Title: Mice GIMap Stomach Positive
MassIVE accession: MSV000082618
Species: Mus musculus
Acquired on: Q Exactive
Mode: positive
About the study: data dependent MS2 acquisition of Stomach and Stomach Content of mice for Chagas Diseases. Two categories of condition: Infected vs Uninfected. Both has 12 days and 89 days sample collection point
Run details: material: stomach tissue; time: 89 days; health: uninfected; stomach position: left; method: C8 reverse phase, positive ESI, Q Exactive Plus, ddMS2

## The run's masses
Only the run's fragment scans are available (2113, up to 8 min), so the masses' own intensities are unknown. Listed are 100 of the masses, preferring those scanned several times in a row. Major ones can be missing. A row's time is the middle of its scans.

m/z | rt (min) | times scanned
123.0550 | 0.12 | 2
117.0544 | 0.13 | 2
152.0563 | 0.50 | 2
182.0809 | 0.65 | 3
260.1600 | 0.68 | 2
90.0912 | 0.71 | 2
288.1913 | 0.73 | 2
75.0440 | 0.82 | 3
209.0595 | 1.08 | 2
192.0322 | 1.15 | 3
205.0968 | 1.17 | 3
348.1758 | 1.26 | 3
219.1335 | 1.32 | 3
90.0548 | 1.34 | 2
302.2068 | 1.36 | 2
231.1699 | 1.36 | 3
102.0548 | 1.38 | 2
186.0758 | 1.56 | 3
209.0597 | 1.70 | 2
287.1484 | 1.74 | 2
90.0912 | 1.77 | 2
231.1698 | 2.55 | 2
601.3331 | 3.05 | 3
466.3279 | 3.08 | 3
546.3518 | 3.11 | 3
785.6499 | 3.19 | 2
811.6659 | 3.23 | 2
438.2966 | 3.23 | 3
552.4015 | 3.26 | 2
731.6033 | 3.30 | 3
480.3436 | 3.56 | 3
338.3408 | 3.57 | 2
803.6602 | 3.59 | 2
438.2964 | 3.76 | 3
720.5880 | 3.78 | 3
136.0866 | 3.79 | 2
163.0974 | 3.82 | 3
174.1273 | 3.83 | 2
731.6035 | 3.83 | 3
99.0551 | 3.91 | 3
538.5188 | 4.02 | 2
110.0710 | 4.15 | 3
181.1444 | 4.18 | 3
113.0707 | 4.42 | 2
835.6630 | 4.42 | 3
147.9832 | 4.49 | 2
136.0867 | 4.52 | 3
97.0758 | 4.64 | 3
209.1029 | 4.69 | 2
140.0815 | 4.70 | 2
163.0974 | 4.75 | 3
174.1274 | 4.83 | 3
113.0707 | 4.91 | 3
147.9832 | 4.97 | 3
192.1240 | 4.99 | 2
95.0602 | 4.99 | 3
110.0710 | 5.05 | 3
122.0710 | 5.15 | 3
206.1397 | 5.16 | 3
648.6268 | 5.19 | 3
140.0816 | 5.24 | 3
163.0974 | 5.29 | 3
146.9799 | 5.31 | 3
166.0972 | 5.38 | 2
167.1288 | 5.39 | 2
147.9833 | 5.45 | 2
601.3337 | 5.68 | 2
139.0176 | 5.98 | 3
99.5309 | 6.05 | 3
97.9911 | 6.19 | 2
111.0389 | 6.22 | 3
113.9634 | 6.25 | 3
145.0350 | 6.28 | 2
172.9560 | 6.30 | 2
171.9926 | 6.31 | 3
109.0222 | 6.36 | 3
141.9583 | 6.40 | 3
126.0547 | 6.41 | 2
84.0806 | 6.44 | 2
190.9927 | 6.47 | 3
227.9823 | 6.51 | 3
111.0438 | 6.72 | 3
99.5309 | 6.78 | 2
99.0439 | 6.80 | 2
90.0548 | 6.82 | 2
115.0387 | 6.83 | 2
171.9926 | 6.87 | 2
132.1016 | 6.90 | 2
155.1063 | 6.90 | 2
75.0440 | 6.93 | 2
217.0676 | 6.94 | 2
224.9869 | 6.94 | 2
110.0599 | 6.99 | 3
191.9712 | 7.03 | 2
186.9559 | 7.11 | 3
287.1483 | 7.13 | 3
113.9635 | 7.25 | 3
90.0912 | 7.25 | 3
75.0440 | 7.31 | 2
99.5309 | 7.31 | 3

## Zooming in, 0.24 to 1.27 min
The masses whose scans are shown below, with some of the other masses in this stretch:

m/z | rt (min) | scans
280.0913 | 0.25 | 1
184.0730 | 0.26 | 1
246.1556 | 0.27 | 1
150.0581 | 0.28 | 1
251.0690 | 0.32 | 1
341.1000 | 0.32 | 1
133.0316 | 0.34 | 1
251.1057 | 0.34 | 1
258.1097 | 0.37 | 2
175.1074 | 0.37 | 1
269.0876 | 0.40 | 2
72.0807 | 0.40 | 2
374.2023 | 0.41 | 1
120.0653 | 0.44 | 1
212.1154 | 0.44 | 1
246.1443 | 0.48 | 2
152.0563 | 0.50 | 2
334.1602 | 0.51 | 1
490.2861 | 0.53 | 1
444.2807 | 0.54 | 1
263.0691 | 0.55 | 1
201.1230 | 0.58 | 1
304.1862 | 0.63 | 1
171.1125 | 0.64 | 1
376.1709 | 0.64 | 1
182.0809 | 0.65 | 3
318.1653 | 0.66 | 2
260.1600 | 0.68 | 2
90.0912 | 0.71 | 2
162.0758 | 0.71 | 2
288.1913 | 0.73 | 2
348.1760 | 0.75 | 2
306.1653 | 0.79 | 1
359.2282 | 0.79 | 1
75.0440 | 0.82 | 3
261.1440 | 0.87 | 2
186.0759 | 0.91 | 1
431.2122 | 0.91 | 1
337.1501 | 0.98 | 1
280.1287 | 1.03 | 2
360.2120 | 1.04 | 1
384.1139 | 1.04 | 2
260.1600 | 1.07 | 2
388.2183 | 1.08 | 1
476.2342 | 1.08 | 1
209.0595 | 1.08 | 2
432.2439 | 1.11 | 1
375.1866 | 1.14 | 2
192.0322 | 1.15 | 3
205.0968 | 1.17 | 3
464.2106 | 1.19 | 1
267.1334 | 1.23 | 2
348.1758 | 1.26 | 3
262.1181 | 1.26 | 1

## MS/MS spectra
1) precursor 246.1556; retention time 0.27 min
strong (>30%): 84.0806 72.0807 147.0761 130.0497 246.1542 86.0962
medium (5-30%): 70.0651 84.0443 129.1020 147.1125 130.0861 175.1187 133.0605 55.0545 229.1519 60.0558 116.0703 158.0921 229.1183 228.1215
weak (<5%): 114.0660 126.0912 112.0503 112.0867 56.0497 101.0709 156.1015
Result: C9H20N5O3+; most likely C9H19N5O3 as [M+H]+. No structure assigned. Estimated probability 0.96.
Annotated peaks:
55.0545 C4H7+
70.0651 C4H8N+
72.0807 C4H10N+
84.0443 C4H6NO+
84.0806 C5H10N+
86.0962 C5H12N+
114.0660 C4H8N3O+
116.0703 C5H10NO2+
126.0912 C7H12NO+
129.1020 C6H13N2O+
130.0497 C5H8NO3+
130.0861 C6H12NO2+
133.0605 C4H9N2O3+
147.0761 C5H11N2O3+ (C4H9N3 lost)
147.1125 C6H15N2O2+ (C3H5N3O lost)
158.0921 C6H12N3O2+ (C3H8N2O lost)
175.1187 C6H15N4O2+ (C3H5NO lost)
246.1542 precursor
Candidates for C9H19N5O3 [M+H]+, with the chance of each:
alanylarginine, CC(N)C(=O)NC(CCCN=C(N)N)C(=O)O (0.15)
Arginylalanine, CC(NC(=O)C(N)CCCNC(=N)N)C(=O)O (0.08)
other (0.77)

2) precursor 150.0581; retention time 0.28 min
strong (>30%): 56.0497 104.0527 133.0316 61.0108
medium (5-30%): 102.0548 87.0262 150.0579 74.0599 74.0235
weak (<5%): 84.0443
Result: Methionine, C5H11NO2S, [M+H]+, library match (level 2). SMILES O=C(O)C(N)CCSC. Belongs to Carboxylic acids and derivatives.
Annotated peaks:
56.0497 C3H6N+ (C2H6O2S lost)
61.0108 C2H5S+ (C3H7NO2 lost)
74.0235 C2H4NO2+ (C3H8S lost)
74.0599 C3H8NO+ (C2H4OS lost)
84.0443 C4H6NO+
87.0262 C4H7S+ (CH5NO2 lost)
102.0548 C4H8NO2+ (CH4S lost)
104.0527 C4H10NS+ (CH2O2 lost)
133.0316 C5H9O2S+ (NH3 lost)
150.0579 precursor

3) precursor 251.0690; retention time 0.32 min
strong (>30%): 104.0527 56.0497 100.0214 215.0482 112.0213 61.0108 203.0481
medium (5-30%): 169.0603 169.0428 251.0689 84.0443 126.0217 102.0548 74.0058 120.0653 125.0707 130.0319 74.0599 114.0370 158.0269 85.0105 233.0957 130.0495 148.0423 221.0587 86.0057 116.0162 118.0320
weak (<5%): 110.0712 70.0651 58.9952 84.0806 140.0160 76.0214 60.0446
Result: The ion is C8H15N2O5S+. Estimated probability 0.97. Likely class: Carboxylic acids and derivatives.
Annotated peaks:
56.0497 C3H6N+
58.9952 C2H3S+
61.0108 C2H5S+
70.0651 C4H8N+
74.0058 C2H4NS+
74.0599 C3H8NO+
84.0443 C4H6NO+
85.0105 C4H5S+
86.0057 C3H4NS+
100.0214 C4H6NS+
102.0548 C4H8NO2+
104.0527 C4H10NS+
112.0213 C5H6NS+
114.0370 C5H8NS+
116.0162 C4H6NOS+
118.0320 C4H8NOS+
120.0653 C4H10NO3+
125.0707 C6H9N2O+
126.0217 C2H8NO3S+
130.0319 C5H8NOS+
130.0495 C5H8NO3+
148.0423 C5H10NO2S+
158.0269 C6H8NO2S+ (C2H7NO3 lost)
169.0428 C7H9N2OS+
169.0603 C7H9N2O3+
203.0481 C7H11N2O3S+ (CH4O2 lost)
215.0482 C8H11N2O3S+ (2 H2O lost)
221.0587 C7H13N2O4S+ (CH2O lost)
251.0689 precursor

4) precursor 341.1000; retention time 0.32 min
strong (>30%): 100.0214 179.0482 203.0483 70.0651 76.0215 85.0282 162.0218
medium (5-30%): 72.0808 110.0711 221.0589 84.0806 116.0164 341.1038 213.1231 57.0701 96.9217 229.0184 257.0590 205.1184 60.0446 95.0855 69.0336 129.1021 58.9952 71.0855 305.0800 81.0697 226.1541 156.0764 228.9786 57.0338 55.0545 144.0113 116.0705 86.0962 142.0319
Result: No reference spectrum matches. No confident formula. Mass differences fit 2 H2O to 305.0800, C6H10O5 to 179.0482. By mass alone: 156.0764 C6H10N3O2+, 129.1021 C6H13N2O+, 116.0705 C5H10NO2+, 110.0711 C5H8N3+, 95.0855 C7H11+, 86.0962 C5H12N+, 85.0282 C4H5O2+, 84.0806 C5H10N+, 81.0697 C6H9+, 72.0808 C4H10N+, 71.0855 C5H11+, 70.0651 C4H8N+, 69.0336 C4H5O+, 60.0446 C2H6NO+, 57.0701 C4H9+, 57.0338 C3H5O+, 55.0545 C4H7+. Often a marker: 110.0711 (histidine immonium), 84.0806 (lysine or pipecolate immonium), 70.0651 (proline immonium); isomers are possible.

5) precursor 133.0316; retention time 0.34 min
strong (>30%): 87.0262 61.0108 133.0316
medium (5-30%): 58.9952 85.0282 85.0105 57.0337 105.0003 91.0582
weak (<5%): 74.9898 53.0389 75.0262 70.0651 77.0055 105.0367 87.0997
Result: Comes out with scan 2, and the two masses fit one molecule, C5H11NO2S, as [M+H]+ there and [M+H-NH3]+ here. That would make the ion C5H9O2S+.
Annotated peaks:
53.0389 C4H5+ (CH4O2S lost)
57.0337 C3H5O+ (C2H4OS lost)
58.9952 C2H3S+ (C3H6O2 lost)
61.0108 C2H5S+ (C3H4O2 lost)
74.9898 C2H3OS+ (C3H6O lost)
75.0262 C3H7S+ (C2H2O2 lost)
77.0055 C2H5OS+ (C3H4O lost)
85.0105 C4H5S+ (CH4O2 lost)
85.0282 C4H5O2+ (CH4S lost)
87.0262 C4H7S+ (CH2O2 lost)
105.0003 C3H5O2S+ (C2H4 lost)
105.0367 C4H9OS+ (CO lost)
133.0316 precursor
Candidates for C5H8O2S [M+H]+, with the chance of each:
3-methylsulfanyloxolan-2-one, CSC1CCOC1=O (0.42)
other (0.58)

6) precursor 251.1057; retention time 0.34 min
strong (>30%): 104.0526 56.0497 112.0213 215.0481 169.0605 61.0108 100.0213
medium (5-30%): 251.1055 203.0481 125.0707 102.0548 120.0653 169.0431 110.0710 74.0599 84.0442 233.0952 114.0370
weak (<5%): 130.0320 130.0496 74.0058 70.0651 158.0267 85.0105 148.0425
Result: C9H19N2O4S+; most likely C9H18N2O4S as [M+H]+. No structure assigned. Estimated probability 0.97. Likely class: Carboxylic acids and derivatives.
Annotated peaks:
56.0497 C3H6N+
61.0108 C2H5S+
74.0058 C2H4NS+
74.0599 C3H8NO+
84.0442 C4H6NO+
100.0213 C4H6NS+
102.0548 C4H8NO2+
104.0526 C4H10NS+
112.0213 C5H6NS+
114.0370 C5H8NS+
120.0653 C4H10NO3+
125.0707 C6H9N2O+
130.0320 C5H8NOS+
130.0496 C5H8NO3+
169.0431 C7H9N2OS+
169.0605 C7H9N2O3+
203.0481 C7H11N2O3S+
233.0952 C9H17N2O3S+ (H2O lost)
251.1055 precursor
Candidates for C9H18N2O4S [M+H]+, with the chance of each:
H-Met-Thr-OH, CSCCC(N)C(=O)NC(C(=O)O)C(C)O (0.50)
other (0.50)

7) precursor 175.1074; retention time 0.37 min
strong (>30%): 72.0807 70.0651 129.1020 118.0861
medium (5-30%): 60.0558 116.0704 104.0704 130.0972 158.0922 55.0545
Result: Formula C7H14N2O3, ion [M+H]+. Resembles Gly-Val (CC(C)C(NC(=O)CN)C(=O)O) but not peak for peak; possibly an isomer. Class: Carboxylic acids and derivatives.
Annotated peaks:
55.0545 C4H7+
70.0651 C4H8N+
72.0807 C4H10N+
104.0704 C4H10NO2+ (C3H5NO lost)
116.0704 C5H10NO2+ (C2H5NO lost)
118.0861 C5H12NO2+ (C2H3NO lost)
129.1020 C6H13N2O+ (CH2O2 lost)

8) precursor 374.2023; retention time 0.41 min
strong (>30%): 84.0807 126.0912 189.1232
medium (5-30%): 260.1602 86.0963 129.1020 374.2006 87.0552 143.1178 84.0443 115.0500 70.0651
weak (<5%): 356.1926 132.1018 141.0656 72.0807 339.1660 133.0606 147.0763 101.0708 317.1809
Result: C15H28N5O6+; most likely C15H27N5O6 as [M+H]+. No structure assigned. Estimated probability 0.99. Likely class: Polypeptides.
Annotated peaks:
70.0651 C4H8N+
84.0443 C4H6NO+
84.0807 C5H10N+
86.0963 C5H12N+
87.0552 C3H7N2O+
115.0500 C4H7N2O2+
126.0912 C7H12NO+
129.1020 C6H13N2O+
132.1018 C6H14NO2+
141.0656 C6H9N2O2+
143.1178 C7H15N2O+
189.1232 C8H17N2O3+
260.1602 C11H22N3O4+
356.1926 C15H26N5O5+ (H2O lost)
374.2006 precursor

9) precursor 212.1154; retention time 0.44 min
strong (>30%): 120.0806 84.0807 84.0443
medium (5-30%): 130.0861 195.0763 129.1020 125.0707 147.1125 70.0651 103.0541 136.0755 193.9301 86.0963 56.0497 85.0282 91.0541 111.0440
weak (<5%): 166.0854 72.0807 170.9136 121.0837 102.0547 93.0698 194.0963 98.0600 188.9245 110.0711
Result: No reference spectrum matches. No confident formula. By mass alone: 147.1125 C6H15N2O2+, 136.0755 C8H10NO+, 129.1020 C6H13N2O+, 125.0707 C6H9N2O+, 120.0806 C8H10N+, 103.0541 C8H7+, 91.0541 C7H7+, 86.0963 C5H12N+, 84.0807 C5H10N+, 70.0651 C4H8N+, 56.0497 C3H6N+. Often a marker: 120.0806 (phenylalanine immonium), 84.0807 (lysine or pipecolate immonium); isomers are possible.

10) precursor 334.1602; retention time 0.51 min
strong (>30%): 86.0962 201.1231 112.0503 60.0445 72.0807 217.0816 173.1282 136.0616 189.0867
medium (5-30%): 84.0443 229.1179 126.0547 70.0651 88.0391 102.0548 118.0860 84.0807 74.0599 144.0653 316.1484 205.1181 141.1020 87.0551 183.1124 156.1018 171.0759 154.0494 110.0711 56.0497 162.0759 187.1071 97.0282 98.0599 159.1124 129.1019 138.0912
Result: C13H24N3O7+; most likely C13H23N3O7 as [M+H]+. No structure assigned. Estimated probability 0.99.
Annotated peaks:
56.0497 C3H6N+
60.0445 C2H6NO+
70.0651 C4H8N+
72.0807 C4H10N+
74.0599 C3H8NO+
84.0443 C4H6NO+
84.0807 C5H10N+
86.0962 C5H12N+
87.0551 C3H7N2O+
88.0391 C3H6NO2+
97.0282 C5H5O2+
98.0599 C5H8NO+
102.0548 C4H8NO2+
110.0711 C5H8N3+
112.0503 C4H6N3O+
118.0860 C5H12NO2+
126.0547 C6H8NO2+
129.1019 C6H13N2O+
138.0912 C8H12NO+
141.1020 C7H13N2O+
144.0653 C6H10NO3+
154.0494 C7H8NO3+
156.1018 C8H14NO2+
159.1124 C7H15N2O2+
162.0759 C6H12NO4+
171.0759 C7H11N2O3+
173.1282 C8H17N2O2+
183.1124 C9H15N2O2+
187.1071 C8H15N2O3+
189.0867 C7H13N2O4+
201.1231 C9H17N2O3+
205.1181 C8H17N2O4+
217.0816 C8H13N2O5+
229.1179 C10H17N2O4+
Candidates for C13H23N3O7 [M+H]+, with the chance of each:
Leu-Asp-Ser, CC(C)CC(N)C(=O)NC(CC(=O)O)C(=O)NC(CO)C(=O)O (0.06)
Ile-Asp-Ser, CCC(C)C(N)C(=O)NC(CC(=O)O)C(=O)NC(CO)C(=O)O (0.06)
other (0.88)

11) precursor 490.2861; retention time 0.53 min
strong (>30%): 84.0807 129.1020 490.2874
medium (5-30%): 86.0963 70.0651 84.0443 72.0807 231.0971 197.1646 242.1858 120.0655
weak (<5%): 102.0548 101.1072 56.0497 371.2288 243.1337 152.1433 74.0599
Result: C21H40N5O8+; most likely C21H39N5O8 as [M+H]+. No structure assigned. Estimated probability 0.96.
Annotated peaks:
56.0497 C3H6N+
70.0651 C4H8N+
72.0807 C4H10N+
84.0443 C4H6NO+
84.0807 C5H10N+
86.0963 C5H12N+
101.1072 C5H13N2+
102.0548 C4H8NO2+
120.0655 C4H10NO3+
129.1020 C6H13N2O+
197.1646 C11H21N2O+
231.0971 C9H15N2O5+
242.1858 C12H24N3O2+
371.2288 C17H31N4O5+
490.2874 precursor

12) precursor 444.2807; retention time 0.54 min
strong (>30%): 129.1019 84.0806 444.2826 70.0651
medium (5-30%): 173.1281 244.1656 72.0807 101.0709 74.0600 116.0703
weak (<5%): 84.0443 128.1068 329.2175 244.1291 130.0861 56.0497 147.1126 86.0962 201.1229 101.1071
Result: C20H38N5O6+; most likely C20H37N5O6 as [M+H]+. No structure assigned. Estimated probability 1.00.
Annotated peaks:
70.0651 C4H8N+
72.0807 C4H10N+
74.0600 C3H8NO+
84.0443 C4H6NO+
84.0806 C5H10N+
101.0709 C4H9N2O+
116.0703 C5H10NO2+
128.1068 C7H14NO+
129.1019 C6H13N2O+
173.1281 C8H17N2O2+
244.1291 C10H18N3O4+
244.1656 C11H22N3O3+
329.2175 C15H29N4O4+
444.2826 precursor
Candidates for C20H37N5O6 [M+H]+, with the chance of each:
CC(C)C(NC(=O)C(N)C(C)O)C(=O)NC(CCCCN)C(=O)N1CCCC1C(=O)O (in silico) (0.11)
CC(C)CC(NC(=O)C(N)CO)C(=O)NC(CCCCN)C(=O)N1CCCC1C(=O)O (in silico) (0.03)
other (0.86)

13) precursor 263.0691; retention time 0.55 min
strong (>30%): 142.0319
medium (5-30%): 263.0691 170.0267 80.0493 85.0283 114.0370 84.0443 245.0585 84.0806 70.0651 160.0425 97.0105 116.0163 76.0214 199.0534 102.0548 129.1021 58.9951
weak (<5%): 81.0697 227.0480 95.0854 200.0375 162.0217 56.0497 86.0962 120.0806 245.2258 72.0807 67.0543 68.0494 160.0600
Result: The ion is C9H15N2O5S+. Estimated probability 0.99. Likely class: Carboxylic acids and derivatives.
Annotated peaks:
58.9951 C2H3S+
70.0651 C4H8N+
76.0214 C2H6NS+
80.0493 C5H6N+
81.0697 C6H9+
84.0443 C4H6NO+
84.0806 C5H10N+
85.0283 C4H5O2+
97.0105 C5H5S+
102.0548 C4H8NO2+
114.0370 C5H8NS+
116.0163 C4H6NOS+
129.1021 C6H13N2O+
142.0319 C6H8NOS+
160.0425 C6H10NO2S+
170.0267 C7H8NO2S+ (C2H7NO3 lost)
199.0534 C8H11N2O2S+ (CH2O2 + H2O lost)
245.0585 C9H13N2O4S+ (H2O lost)
263.0691 precursor
Candidates for C9H16N2O6S [M+H-H2O]+, with the chance of each:
O=C(O)CCC(O)NC(CS)C(=O)NCC(=O)O (in silico) (0.16)
other (0.84)

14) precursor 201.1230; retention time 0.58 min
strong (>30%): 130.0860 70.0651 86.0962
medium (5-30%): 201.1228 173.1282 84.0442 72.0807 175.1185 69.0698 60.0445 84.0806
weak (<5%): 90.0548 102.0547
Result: The ion is C9H17N2O3+. Estimated probability 0.99. Likely class: Carboxylic acids and derivatives.
Annotated peaks:
60.0445 C2H6NO+
69.0698 C5H9+
70.0651 C4H8N+
72.0807 C4H10N+
84.0442 C4H6NO+
84.0806 C5H10N+
86.0962 C5H12N+
90.0548 C3H8NO2+
130.0860 C6H12NO2+ (C3H5NO lost)
173.1282 C8H17N2O2+ (CO lost)
201.1228 precursor

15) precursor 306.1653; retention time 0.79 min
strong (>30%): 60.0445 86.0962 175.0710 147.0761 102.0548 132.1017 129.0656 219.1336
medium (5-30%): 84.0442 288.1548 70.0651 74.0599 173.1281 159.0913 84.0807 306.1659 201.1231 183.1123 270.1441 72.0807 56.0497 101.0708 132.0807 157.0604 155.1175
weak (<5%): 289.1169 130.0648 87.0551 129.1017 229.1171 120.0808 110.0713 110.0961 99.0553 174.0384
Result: C12H24N3O6+; most likely C12H23N3O6 as [M+H]+. No structure assigned. Estimated probability 0.98. Likely class: Polypeptides.
Annotated peaks:
56.0497 C3H6N+
60.0445 C2H6NO+
70.0651 C4H8N+
72.0807 C4H10N+
74.0599 C3H8NO+
84.0442 C4H6NO+
84.0807 C5H10N+
86.0962 C5H12N+
87.0551 C3H7N2O+
101.0708 C4H9N2O+
102.0548 C4H8NO2+
120.0808 C8H10N+
129.0656 C5H9N2O2+
129.1017 C6H13N2O+
130.0648 C9H8N+
132.0807 C9H10N+
132.1017 C6H14NO2+
147.0761 C5H11N2O3+
155.1175 C8H15N2O+
157.0604 C6H9N2O3+
159.0913 C10H11N2+
173.1281 C8H17N2O2+
175.0710 C6H11N2O4+
183.1123 C9H15N2O2+
201.1231 C9H17N2O3+
219.1336 C9H19N2O4+ (C3H5NO2 lost)
229.1171 C10H17N2O4+ (C2H7NO2 lost)
270.1441 C12H20N3O4+ (2 H2O lost)
288.1548 C12H22N3O5+ (H2O lost)
306.1659 precursor
Candidates for C12H23N3O6 [M+H]+, with the chance of each:
Ser-Ser-Leu, CC(C)CC(NC(=O)C(CO)NC(=O)C(N)CO)C(=O)O (0.49)
Ser-Ser-Ile, CCC(C)C(NC(=O)C(CO)NC(=O)C(N)CO)C(=O)O (0.10)
other (0.41)

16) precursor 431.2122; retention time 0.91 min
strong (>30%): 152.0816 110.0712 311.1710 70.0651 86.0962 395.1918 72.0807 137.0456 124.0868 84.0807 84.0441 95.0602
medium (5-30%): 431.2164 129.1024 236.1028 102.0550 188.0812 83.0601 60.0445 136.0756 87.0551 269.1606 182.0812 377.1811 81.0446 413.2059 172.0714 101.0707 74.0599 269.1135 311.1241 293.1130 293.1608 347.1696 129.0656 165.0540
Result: C18H31N4O8+; most likely C18H30N4O8 as [M+H]+. No structure assigned. Estimated probability 0.74.
Annotated peaks:
60.0445 C2H6NO+
70.0651 C4H8N+
72.0807 C4H10N+
74.0599 C3H8NO+
81.0446 C4H5N2+
83.0601 C4H7N2+
84.0441 C4H6NO+
84.0807 C5H10N+
86.0962 C5H12N+
87.0551 C3H7N2O+
95.0602 C5H7N2+
101.0707 C4H9N2O+
102.0550 C4H8NO2+
110.0712 C5H8N3+
124.0868 C6H10N3+
129.0656 C5H9N2O2+
129.1024 C6H13N2O+
136.0756 C8H10NO+
137.0456 C5H5N4O+
152.0816 C7H10N3O+
165.0540 C9H9O3+
172.0714 C6H10N3O3+
182.0812 C9H12NO3+
188.0812 C10H10N3O+
236.1028 C11H14N3O3+
269.1135 C12H17N2O5+
269.1606 C12H21N4O3+
293.1608 C14H21N4O3+
311.1241 C14H19N2O6+
311.1710 C14H23N4O4+
347.1696 C16H27O8+ (C2H4N4 lost)
377.1811 C18H25N4O5+ (3 H2O lost)
395.1918 C18H27N4O6+ (2 H2O lost)
431.2164 precursor
Candidates for C18H30N4O8 [M+H]+, with the chance of each:
CC(C)CC(NC(=O)C(Cc1c[nH]cn1)NCC1(O)OC(CO)C(O)C1O)C(=O)O (in silico) (0.06)
CC(C)CC(NC(=O)C(Cc1cnc[nH]1)NC1OC(CO)C(O)C(O)C1O)C(=O)O (0.05)
CCC(C)C(NC(=O)C(Cc1c[nH]cn1)NCC1(O)OC(CO)C(O)C1O)C(=O)O (in silico) (0.03)
other (0.86)

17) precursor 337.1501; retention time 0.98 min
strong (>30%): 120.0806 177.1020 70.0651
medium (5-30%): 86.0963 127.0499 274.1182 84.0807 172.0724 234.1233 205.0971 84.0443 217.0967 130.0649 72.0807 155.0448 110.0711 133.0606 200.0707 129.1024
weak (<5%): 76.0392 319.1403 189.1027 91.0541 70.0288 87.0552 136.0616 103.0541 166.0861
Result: C15H21N4O5+; most likely C15H20N4O5 as [M+H]+. No structure assigned. Estimated probability 0.96.
Annotated peaks:
70.0651 C4H8N+
72.0807 C4H10N+
76.0392 C2H6NO2+
84.0443 C4H6NO+
84.0807 C5H10N+
86.0963 C5H12N+
91.0541 C7H7+
110.0711 C5H8N3+
120.0806 C8H10N+
127.0499 C5H7N2O2+
129.1024 C6H13N2O+
130.0649 C9H8N+
133.0606 C4H9N2O3+
155.0448 C6H7N2O3+
177.1020 C10H13N2O+
189.1027 C11H13N2O+
200.0707 C12H10NO2+
205.0971 C11H13N2O2+
217.0967 C12H13N2O2+
234.1233 C12H16N3O2+
274.1182 C14H16N3O3+ (CH5NO2 lost)
319.1403 C15H19N4O4+ (H2O lost)

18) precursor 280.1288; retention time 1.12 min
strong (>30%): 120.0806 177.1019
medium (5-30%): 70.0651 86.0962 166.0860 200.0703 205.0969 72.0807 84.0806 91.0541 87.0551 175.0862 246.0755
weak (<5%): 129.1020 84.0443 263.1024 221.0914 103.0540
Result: C13H18N3O4+; most likely C13H17N3O4 as [M+H]+. No structure assigned. Estimated probability 0.97. Likely class: Carboxylic acids and derivatives.
Annotated peaks:
70.0651 C4H8N+
72.0807 C4H10N+
84.0806 C5H10N+
86.0962 C5H12N+
87.0551 C3H7N2O+
91.0541 C7H7+
120.0806 C8H10N+
129.1020 C6H13N2O+
166.0860 C9H12NO2+
175.0862 C10H11N2O+
177.1019 C10H13N2O+
200.0703 C12H10NO2+
205.0969 C11H13N2O2+ (C2H5NO2 lost)
Candidates for C13H17N3O4 [M+H]+, with the chance of each:
Gly-Phe-Gly, NCC(=O)NC(Cc1ccccc1)C(=O)NCC(=O)O (0.16)
Gly-Gly-Phe, NCC(=O)NCC(=O)NC(Cc1ccccc1)C(=O)O (0.07)
Phe-Gly-Gly, NC(Cc1ccccc1)C(=O)NCC(=O)NCC(=O)O (0.06)
other (0.71)

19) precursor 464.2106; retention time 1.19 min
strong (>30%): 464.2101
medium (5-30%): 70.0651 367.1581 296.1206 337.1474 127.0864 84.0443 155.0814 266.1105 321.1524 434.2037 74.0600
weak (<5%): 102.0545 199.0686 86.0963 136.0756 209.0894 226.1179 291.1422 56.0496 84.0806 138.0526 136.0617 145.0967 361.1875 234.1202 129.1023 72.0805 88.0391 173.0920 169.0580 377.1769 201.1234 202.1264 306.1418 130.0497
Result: C19H31N5NaO7+; most likely C19H31N5O7 as [M+Na]+. No structure assigned. Estimated probability 0.92. Likely class: Polypeptides.
Annotated peaks:
56.0496 C3H6N+
70.0651 C4H8N+
72.0805 C4H10N+
74.0600 C3H8NO+
84.0443 C4H6NO+
84.0806 C5H10N+
86.0963 C5H12N+
88.0391 C3H6NO2+
102.0545 C4H8NO2+
127.0864 C6H11N2O+
129.1023 C6H13N2O+
130.0497 C5H8NO3+
136.0617 C5H6N5+
136.0756 C8H10NO+
138.0526 C5H9NNaO2+
145.0967 C6H13N2O2+
155.0814 C7H11N2O2+
169.0580 C5H10N2NaO3+
173.0920 C7H13N2O3+
199.0686 C6H12N2NaO4+
201.1234 C9H17N2O3+
202.1264 C5H17N5NaO2+
209.0894 C8H14N2NaO3+
226.1179 C10H16N3O3+
266.1105 C10H17N3NaO4+
291.1422 C12H20N4NaO3+
296.1206 C11H19N3NaO5+
306.1418 C13H21N3NaO4+
321.1524 C13H22N4NaO4+
337.1474 C13H22N4NaO5+
361.1875 C18H25N4O4+
367.1581 C14H24N4NaO6+ (C5H7NO lost)
464.2101 precursor
Candidates for C19H31N5O7 [M+Na]+, with the chance of each:
CC(NC(=O)C1CCCN1C(=O)C(C)NC(=O)C(N)CO)C(=O)N1CCCC1C(=O)O (in silico) (0.21)
other (0.79)

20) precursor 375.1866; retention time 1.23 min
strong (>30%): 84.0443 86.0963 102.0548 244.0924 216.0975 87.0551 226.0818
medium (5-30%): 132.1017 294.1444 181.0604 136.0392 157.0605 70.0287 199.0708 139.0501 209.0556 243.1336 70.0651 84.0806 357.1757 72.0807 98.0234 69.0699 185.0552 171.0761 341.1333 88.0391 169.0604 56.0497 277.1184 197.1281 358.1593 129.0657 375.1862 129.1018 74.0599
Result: C15H27N4O7+; most likely C15H26N4O7 as [M+H]+. No structure assigned. Estimated probability 0.97.
Annotated peaks:
56.0497 C3H6N+
69.0699 C5H9+
70.0287 C3H4NO+
70.0651 C4H8N+
72.0807 C4H10N+
74.0599 C3H8NO+
84.0443 C4H6NO+
84.0806 C5H10N+
86.0963 C5H12N+
87.0551 C3H7N2O+
88.0391 C3H6NO2+
98.0234 C4H4NO2+
102.0548 C4H8NO2+
129.0657 C5H9N2O2+
129.1018 C6H13N2O+
132.1017 C6H14NO2+
136.0392 C7H6NO2+
139.0501 C6H7N2O2+
157.0605 C6H9N2O3+
169.0604 C7H9N2O3+
171.0761 C7H11N2O3+
181.0604 C8H9N2O3+
185.0552 C7H9N2O4+
197.1281 C10H17N2O2+
199.0708 C8H11N2O4+
216.0975 C8H14N3O4+
226.0818 C9H12N3O4+
243.1336 C11H19N2O4+
244.0924 C9H14N3O5+
277.1184 C14H17N2O4+
294.1444 C14H20N3O4+
357.1757 C15H25N4O6+ (H2O lost)
358.1593 C15H24N3O7+ (NH3 lost)
375.1862 precursor
Candidates for C15H26N4O7 [M+H]+, with the chance of each:
Asn-Glu-Ile, CCC(C)C(NC(=O)C(CCC(=O)O)NC(=O)C(N)CC(N)=O)C(=O)O (0.09)
Asn-Glu-Leu, CC(C)CC(NC(=O)C(CCC(=O)O)NC(=O)C(N)CC(N)=O)C(=O)O (0.06)
other (0.85)

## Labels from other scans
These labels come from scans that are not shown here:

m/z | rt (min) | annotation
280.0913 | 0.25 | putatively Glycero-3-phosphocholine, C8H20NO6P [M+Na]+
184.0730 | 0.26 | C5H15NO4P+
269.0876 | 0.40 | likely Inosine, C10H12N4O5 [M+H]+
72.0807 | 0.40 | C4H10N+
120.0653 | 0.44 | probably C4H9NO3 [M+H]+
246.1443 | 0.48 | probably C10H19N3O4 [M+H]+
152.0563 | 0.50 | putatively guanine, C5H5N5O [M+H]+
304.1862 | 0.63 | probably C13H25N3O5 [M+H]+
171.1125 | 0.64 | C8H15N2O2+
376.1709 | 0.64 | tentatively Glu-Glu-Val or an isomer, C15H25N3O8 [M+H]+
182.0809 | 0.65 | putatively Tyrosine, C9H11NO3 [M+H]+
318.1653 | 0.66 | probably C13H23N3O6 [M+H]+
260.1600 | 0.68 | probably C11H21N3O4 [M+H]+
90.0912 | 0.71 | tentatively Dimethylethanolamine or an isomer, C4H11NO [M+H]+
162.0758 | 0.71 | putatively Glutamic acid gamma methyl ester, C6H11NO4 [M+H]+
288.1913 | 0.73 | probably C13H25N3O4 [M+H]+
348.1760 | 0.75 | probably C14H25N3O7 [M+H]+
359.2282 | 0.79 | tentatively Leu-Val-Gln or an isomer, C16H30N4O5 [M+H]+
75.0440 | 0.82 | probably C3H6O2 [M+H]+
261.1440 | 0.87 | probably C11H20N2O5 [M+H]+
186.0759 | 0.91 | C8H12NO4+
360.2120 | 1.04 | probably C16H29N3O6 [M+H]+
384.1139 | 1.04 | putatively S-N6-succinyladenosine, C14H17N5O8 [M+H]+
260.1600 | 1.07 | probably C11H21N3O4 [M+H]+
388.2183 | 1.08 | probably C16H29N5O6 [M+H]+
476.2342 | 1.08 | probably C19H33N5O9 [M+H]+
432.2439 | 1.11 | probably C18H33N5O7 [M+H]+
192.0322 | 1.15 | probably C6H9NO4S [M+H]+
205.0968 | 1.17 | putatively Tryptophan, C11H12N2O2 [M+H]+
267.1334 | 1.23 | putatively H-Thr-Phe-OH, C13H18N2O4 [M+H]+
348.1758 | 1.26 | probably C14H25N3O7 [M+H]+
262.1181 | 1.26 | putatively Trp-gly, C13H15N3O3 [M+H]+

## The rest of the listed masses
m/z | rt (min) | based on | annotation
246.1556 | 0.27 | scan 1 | probably C9H19N5O3 [M+H]+
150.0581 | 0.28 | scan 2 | putatively Methionine, C5H11NO2S [M+H]+
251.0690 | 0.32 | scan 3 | C8H15N2O5S+
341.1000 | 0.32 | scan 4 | no label
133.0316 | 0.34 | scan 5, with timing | probably [M+H-NH3]+ of the molecule that gives 150.0581 (putatively Methionine)
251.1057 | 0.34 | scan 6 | probably C9H18N2O4S [M+H]+
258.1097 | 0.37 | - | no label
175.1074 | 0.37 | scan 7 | tentatively Gly-Val or an isomer, C7H14N2O3 [M+H]+
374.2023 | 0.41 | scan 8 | probably C15H27N5O6 [M+H]+
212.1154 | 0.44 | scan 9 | no label
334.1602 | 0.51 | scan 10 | probably C13H23N3O7 [M+H]+
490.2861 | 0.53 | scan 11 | probably C21H39N5O8 [M+H]+
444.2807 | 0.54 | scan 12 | probably C20H37N5O6 [M+H]+
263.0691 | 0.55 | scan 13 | C9H15N2O5S+
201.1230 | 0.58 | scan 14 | C9H17N2O3+
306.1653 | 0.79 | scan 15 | probably C12H23N3O6 [M+H]+
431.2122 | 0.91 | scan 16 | probably C18H30N4O8 [M+H]+
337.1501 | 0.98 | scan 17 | probably C15H20N4O5 [M+H]+
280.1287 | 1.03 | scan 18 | probably C13H17N3O4 [M+H]+
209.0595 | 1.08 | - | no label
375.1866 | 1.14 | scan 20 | probably C15H26N4O7 [M+H]+
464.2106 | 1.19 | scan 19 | probably C19H31N5O7 [M+Na]+

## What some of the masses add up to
- At 0.28 min, 2 masses probably come from one molecule, putatively Methionine (C5H11NO2S): 150.0581 [M+H]+ and 133.0316 [M+H-NH3]+.